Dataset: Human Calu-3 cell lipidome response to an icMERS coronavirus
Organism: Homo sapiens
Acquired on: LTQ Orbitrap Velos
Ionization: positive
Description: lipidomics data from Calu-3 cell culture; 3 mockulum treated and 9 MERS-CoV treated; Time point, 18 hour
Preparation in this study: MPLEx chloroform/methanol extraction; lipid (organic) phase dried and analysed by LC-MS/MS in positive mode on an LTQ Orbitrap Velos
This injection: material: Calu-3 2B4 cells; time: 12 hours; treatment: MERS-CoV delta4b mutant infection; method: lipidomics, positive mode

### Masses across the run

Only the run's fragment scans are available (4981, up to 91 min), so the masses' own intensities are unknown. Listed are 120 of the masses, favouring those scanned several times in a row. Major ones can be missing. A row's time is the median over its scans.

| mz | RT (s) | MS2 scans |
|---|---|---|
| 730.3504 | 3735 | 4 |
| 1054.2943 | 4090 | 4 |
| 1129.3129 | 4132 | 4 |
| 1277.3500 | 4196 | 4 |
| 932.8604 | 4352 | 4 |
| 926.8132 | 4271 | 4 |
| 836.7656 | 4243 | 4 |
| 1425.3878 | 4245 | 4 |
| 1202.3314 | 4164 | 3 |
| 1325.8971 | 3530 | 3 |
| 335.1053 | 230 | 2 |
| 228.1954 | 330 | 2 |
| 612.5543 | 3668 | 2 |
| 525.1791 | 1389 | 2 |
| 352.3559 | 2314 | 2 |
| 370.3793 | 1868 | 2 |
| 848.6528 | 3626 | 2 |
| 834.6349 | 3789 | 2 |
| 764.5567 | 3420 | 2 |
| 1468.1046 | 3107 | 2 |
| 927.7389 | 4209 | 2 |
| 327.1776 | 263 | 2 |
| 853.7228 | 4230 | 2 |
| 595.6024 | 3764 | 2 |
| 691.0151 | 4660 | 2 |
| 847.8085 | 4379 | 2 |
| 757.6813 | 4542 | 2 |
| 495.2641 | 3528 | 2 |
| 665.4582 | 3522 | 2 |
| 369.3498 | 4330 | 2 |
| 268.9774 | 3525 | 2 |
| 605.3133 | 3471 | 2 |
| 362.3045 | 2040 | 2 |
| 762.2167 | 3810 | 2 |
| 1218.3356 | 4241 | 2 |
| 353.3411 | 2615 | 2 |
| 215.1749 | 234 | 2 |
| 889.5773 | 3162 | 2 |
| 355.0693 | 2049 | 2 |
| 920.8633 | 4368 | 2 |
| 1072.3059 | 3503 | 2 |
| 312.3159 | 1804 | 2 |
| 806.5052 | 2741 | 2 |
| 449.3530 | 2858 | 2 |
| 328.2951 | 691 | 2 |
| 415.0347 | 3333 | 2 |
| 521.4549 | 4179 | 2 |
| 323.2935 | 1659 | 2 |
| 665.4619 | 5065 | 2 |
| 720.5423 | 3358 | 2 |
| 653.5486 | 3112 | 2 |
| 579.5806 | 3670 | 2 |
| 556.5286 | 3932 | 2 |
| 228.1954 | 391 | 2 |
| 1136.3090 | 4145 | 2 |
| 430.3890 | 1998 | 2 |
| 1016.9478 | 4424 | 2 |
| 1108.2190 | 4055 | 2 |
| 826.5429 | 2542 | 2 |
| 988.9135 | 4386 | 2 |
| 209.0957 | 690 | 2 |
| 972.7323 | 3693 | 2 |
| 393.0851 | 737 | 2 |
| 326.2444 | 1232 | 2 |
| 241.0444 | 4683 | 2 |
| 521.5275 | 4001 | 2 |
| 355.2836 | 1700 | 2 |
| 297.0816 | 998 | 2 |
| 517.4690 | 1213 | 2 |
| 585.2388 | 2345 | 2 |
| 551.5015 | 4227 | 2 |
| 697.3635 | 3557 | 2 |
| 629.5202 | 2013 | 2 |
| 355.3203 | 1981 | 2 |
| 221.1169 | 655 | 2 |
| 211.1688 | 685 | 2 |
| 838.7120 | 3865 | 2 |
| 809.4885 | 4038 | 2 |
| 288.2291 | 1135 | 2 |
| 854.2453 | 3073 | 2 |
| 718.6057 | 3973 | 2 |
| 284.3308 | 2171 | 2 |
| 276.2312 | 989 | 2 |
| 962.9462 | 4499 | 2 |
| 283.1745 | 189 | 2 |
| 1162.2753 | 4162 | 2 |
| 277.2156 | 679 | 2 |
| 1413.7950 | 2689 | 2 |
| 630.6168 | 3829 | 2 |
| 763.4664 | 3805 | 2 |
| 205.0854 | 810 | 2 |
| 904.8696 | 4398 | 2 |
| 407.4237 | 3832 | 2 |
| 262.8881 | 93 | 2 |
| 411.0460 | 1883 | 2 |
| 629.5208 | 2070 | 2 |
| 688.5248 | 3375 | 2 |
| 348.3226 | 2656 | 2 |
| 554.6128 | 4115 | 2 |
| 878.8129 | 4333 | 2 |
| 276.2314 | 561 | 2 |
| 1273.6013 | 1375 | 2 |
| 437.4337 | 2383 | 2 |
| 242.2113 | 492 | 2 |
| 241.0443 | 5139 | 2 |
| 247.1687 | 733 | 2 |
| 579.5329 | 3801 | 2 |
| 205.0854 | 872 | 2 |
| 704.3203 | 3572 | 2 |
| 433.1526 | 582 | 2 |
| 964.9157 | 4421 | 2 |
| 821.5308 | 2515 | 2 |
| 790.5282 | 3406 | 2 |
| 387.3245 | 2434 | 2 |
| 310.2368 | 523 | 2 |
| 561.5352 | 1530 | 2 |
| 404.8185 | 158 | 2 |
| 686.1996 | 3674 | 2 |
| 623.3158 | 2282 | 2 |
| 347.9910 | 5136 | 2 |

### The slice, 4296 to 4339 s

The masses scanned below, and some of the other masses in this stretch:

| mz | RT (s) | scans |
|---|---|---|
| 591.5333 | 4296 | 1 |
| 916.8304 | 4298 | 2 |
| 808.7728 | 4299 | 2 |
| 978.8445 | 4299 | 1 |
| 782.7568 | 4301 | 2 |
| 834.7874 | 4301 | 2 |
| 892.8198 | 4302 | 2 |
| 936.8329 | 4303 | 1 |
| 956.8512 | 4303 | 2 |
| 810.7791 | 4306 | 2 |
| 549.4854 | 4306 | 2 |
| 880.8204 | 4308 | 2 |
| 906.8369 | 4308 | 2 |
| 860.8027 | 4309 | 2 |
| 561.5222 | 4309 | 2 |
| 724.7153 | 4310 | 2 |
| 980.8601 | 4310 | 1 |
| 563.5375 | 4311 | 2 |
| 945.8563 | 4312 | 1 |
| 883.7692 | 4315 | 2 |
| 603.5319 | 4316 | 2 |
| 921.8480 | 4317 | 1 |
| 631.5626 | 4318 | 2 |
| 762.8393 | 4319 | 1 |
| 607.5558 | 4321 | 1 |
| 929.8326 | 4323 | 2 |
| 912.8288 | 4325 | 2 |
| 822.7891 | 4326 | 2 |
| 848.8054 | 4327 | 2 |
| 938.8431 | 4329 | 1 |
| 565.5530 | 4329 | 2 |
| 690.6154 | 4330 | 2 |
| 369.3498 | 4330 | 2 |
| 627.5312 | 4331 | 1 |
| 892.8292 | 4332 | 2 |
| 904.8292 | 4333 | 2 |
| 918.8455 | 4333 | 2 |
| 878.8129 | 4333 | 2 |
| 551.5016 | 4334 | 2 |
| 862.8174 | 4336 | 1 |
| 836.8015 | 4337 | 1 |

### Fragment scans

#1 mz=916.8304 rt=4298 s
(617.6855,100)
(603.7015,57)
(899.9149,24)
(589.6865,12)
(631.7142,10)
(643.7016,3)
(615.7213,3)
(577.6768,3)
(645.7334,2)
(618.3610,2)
Tentative composition C58H110NO6+. A better scan would help confirm this. Confidence 0.73.
Peak assignments:
m/z 631.7142 C45H91+

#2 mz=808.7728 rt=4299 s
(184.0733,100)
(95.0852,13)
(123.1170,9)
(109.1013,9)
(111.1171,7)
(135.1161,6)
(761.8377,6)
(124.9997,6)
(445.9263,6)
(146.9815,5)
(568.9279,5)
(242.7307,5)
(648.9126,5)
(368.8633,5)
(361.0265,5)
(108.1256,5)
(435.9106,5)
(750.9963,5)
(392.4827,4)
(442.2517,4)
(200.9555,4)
By mass alone: 123.1170 C9H15+, 111.1171 C8H15+, 109.1013 C8H13+, 95.0852 C7H11+. Formula: undetermined. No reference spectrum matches.

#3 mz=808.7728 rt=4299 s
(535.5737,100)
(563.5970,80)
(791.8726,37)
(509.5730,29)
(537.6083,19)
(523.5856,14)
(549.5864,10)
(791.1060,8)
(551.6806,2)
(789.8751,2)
Tentative composition C51H102NO5+. A better scan would help confirm this.

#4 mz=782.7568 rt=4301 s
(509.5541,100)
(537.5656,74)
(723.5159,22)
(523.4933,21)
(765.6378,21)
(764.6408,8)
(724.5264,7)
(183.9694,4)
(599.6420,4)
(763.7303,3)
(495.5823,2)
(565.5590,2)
Tentative composition C49H100NO5+.

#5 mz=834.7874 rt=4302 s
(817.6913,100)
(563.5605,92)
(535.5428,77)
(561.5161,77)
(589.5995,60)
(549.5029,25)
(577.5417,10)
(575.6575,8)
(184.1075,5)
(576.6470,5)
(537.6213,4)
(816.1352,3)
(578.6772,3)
Tentative composition C53H104NO5+.

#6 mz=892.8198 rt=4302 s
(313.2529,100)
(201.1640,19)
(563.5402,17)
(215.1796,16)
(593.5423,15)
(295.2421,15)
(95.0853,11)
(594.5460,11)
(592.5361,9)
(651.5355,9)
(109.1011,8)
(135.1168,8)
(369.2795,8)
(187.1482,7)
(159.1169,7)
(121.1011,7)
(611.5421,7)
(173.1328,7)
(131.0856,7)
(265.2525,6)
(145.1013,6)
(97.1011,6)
Tentative composition C56H108NO6+.

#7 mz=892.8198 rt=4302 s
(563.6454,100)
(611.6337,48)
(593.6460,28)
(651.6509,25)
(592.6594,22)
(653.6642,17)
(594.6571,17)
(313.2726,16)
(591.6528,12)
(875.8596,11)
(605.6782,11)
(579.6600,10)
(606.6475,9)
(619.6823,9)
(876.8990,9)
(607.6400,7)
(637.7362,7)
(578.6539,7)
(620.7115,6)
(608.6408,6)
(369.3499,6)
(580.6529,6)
Ion formula C56H108NO6+; adduct and structure open. The selected precursor is its M+2 isotope peak.

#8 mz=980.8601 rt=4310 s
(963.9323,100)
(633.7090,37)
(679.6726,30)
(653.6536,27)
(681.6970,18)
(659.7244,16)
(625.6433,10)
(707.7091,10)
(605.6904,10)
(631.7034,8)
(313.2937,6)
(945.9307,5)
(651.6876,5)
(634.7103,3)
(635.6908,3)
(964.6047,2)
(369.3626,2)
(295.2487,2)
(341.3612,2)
Tentative composition C63H114NO6+. A better scan would help confirm this.

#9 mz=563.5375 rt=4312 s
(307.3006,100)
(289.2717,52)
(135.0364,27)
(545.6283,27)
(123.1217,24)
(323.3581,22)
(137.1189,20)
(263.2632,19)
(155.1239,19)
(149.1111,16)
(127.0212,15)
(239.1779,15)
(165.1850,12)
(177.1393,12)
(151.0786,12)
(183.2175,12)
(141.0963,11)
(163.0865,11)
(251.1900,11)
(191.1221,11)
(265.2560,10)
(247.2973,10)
Tentative composition C37H71O3+.

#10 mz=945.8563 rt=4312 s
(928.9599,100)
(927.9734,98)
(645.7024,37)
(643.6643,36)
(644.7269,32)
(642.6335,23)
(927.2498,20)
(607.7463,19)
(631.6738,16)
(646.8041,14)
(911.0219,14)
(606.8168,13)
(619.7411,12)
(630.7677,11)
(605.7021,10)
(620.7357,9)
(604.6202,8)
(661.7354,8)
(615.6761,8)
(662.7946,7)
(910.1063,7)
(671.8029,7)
Tentative composition C59H113N2O6+. Another ion of the same compound would help confirm this.

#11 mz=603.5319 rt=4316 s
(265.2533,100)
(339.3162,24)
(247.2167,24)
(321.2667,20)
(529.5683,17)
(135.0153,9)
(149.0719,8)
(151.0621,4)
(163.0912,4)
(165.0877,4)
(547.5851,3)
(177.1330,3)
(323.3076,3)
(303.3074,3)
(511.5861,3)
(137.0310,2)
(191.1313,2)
Tentative composition C39H71O4+. Confidence 0.61.
Peak assignments:
m/z 265.2533 C18H33O+

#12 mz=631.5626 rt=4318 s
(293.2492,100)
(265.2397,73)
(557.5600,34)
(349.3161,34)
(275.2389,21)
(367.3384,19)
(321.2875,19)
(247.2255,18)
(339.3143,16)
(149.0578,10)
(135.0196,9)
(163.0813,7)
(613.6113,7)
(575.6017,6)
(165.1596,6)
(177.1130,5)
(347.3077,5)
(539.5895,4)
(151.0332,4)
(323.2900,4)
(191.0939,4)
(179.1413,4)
Ion formula C41H75O4+; adduct and structure open. A better scan would help confirm this.

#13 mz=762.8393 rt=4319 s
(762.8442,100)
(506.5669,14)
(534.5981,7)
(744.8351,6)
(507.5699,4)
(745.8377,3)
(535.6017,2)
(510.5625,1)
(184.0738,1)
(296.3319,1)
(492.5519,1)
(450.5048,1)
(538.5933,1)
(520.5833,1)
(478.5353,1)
[M]+ of C52H108NO; a weak lead is hexadecyl-hydroxy-dioctadecylazanium, CCCCCCCCCCCCCCCCCC[N+](O)(CCCCCCCCCCCCCCCC)CCCCCCCCCCCCCCCCCC or something close to it. Confidence 0.69.
Peak assignments:
m/z 762.8442 C52H108NO+ precursor
m/z 744.8351 C52H106N+ (H2O lost)
m/z 538.5933 C36H76NO+
m/z 534.5981 C37H76N+
m/z 510.5625 C34H72NO+
m/z 506.5669 C35H72N+
m/z 492.5519 C34H70N+
m/z 450.5048 C31H64N+
m/z 296.3319 C20H42N+

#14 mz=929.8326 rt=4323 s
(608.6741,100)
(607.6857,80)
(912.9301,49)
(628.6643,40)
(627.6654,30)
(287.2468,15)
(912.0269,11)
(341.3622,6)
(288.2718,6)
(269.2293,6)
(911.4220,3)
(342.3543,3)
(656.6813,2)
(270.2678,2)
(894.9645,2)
Tentative composition C59H110NO6+. The selected precursor is its M+1 isotope peak.

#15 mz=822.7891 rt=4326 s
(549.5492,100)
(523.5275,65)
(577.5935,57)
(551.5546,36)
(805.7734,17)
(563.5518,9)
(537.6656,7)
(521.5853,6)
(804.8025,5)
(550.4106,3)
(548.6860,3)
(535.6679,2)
Tentative composition C52H104NO5+. Confidence 0.76.
Peak assignments:
m/z 577.5935 C39H77O2+

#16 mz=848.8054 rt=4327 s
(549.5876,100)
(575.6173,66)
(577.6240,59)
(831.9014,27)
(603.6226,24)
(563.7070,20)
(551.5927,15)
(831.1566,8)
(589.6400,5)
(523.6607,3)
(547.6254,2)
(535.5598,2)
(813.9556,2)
Tentative composition C54H106NO5+. A better scan would help confirm this.

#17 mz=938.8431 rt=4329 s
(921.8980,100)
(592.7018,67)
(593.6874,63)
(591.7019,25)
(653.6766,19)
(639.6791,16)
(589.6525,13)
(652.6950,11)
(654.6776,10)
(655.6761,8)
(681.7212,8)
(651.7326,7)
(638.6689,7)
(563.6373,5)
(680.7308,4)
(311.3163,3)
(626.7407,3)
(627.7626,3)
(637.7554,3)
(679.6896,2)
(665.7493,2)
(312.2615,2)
Tentative composition C61H110NO5+. The selected precursor is its M+2 isotope peak.

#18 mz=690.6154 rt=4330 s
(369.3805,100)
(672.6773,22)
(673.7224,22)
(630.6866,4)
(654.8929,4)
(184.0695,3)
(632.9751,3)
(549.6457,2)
Tentative composition C47H80NO2+. A better scan would help confirm this. Some main peaks are unassigned, so the spectrum may be mixed.

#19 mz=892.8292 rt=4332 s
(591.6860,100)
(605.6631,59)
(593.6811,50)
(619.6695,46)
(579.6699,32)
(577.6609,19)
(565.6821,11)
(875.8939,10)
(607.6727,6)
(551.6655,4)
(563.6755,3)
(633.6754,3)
Ion formula C56H110NO6+; adduct and structure open. A better scan would help confirm this.

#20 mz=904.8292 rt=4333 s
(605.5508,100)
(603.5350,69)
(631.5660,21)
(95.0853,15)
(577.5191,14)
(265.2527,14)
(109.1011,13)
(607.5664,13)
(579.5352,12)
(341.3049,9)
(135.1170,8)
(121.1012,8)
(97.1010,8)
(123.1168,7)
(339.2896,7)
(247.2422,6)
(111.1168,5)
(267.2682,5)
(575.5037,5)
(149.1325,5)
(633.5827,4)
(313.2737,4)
[M+NH4]+ of TG 54:2, C57H106O6 (rule-based lipid annotation).
Peak assignments:
m/z 633.5827 C41H77O4+
m/z 631.5660 C41H75O4+
m/z 607.5664 C39H75O4+
m/z 605.5508 C39H73O4+
m/z 603.5350 C39H71O4+
m/z 579.5352 C37H71O4+
m/z 577.5191 C37H69O4+
m/z 575.5037 C37H67O4+
m/z 341.3049 C21H41O3+
m/z 339.2896 C21H39O3+
m/z 313.2737 C19H37O3+
m/z 267.2682 C18H35O+
m/z 265.2527 C18H33O+
m/z 247.2422 C18H31+
m/z 149.1325 C11H17+
m/z 135.1170 C10H15+
m/z 123.1168 C9H15+
m/z 121.1012 C9H13+
m/z 111.1168 C8H15+
m/z 109.1011 C8H13+
m/z 97.1010 C7H13+
m/z 95.0853 C7H11+

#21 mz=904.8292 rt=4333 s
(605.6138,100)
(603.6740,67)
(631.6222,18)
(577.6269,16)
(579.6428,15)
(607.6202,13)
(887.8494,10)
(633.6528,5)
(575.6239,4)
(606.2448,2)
Ion formula C57H110NO6+; adduct and structure open. Confidence 0.90. Class: Glycerolipids. A better scan would help confirm this.
Peak assignments:
m/z 633.6528 C43H85O2+
m/z 579.6428 C40H83O+
m/z 577.6269 C40H81O+

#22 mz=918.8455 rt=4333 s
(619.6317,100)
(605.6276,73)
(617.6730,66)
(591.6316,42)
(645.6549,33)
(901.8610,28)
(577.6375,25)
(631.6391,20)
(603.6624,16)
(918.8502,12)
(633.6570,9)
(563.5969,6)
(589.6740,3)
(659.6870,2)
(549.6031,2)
Tentative composition C58H112NO6+.

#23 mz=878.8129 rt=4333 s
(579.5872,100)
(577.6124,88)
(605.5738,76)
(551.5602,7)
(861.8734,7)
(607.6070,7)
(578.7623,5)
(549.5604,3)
Tentative composition C55H108NO6+. A better scan would help confirm this.

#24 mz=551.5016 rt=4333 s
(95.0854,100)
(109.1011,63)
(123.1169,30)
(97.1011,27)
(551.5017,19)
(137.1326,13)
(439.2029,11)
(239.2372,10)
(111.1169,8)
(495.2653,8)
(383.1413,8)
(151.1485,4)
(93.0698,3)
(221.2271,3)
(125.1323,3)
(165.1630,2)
Ion formula C35H67O4+; adduct and structure open. Confidence 1.00. Class: Glycerolipids.
Peak assignments:
m/z 551.5017 C35H67O4+ precursor
m/z 239.2372 C16H31O+
m/z 137.1326 C10H17+
m/z 123.1169 C9H15+
m/z 111.1169 C8H15+
m/z 109.1011 C8H13+
m/z 97.1011 C7H13+
m/z 95.0854 C7H11+

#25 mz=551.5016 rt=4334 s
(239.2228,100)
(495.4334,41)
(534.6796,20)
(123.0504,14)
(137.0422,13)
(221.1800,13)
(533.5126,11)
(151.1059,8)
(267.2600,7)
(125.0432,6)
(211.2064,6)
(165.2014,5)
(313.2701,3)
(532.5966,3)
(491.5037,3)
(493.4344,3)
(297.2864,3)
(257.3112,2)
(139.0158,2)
Ion formula C35H67O4+; adduct and structure open. A better scan would help confirm this.

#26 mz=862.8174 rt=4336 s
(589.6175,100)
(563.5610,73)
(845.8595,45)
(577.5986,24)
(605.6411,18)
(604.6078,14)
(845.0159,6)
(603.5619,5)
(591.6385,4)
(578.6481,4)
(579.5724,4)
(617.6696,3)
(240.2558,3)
Tentative composition C55H108NO5+. A better scan would help confirm this.

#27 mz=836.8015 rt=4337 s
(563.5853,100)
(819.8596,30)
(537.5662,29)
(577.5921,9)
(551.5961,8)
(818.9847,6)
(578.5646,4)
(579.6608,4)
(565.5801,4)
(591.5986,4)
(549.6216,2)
Tentative composition C53H106NO5+. A better scan would help confirm this.

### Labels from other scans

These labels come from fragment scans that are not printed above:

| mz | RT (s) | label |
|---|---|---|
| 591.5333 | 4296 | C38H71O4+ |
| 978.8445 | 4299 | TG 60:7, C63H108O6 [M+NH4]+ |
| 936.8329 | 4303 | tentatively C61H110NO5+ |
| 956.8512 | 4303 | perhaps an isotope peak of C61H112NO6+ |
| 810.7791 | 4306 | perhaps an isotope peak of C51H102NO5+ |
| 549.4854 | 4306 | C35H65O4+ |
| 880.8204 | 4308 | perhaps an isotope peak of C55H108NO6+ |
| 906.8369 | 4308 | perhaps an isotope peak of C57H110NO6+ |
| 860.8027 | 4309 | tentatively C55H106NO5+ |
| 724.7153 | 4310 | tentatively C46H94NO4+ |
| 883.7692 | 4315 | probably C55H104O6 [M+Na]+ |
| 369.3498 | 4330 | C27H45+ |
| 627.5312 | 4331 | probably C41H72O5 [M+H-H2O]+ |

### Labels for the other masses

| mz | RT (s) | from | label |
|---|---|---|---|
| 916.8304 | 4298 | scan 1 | tentatively C58H110NO6+ |
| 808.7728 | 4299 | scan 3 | tentatively C51H102NO5+ |
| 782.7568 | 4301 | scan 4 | tentatively C49H100NO5+ |
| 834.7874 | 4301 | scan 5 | tentatively C53H104NO5+ |
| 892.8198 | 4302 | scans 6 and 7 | perhaps an isotope peak of C56H108NO6+ |
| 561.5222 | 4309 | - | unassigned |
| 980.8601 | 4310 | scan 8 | tentatively C63H114NO6+ |
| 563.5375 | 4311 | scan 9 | tentatively C37H71O3+ |
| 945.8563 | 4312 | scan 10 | tentatively C59H113N2O6+ |
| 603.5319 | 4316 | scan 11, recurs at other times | tentatively C39H71O4+ (perhaps background, or a peak's tail) |
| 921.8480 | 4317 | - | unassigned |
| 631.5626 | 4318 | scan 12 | probably C41H75O4+ |
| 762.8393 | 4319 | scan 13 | tentatively hexadecyl-hydroxy-dioctadecylazanium or an isomer, C52H108NO [M]+, usually a lab contaminant |
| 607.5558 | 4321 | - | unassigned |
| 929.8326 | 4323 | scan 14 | perhaps an isotope peak of C59H110NO6+ |
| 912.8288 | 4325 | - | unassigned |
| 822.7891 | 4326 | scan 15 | tentatively C52H104NO5+ |
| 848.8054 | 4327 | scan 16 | tentatively C54H106NO5+ |
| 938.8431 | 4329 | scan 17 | perhaps an isotope peak of C61H110NO5+ |
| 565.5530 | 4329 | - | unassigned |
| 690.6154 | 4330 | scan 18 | tentatively C47H80NO2+ (the spectrum may be mixed) |
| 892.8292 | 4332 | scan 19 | probably C56H110NO6+ |
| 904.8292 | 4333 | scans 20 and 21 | TG 54:2, C57H106O6 [M+NH4]+ |
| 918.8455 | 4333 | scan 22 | tentatively C58H112NO6+ |
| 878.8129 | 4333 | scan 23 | tentatively C55H108NO6+ |
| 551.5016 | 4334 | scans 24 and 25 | C35H67O4+ |
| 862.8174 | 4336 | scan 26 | tentatively C55H108NO5+ |
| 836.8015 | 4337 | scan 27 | tentatively C53H106NO5+ |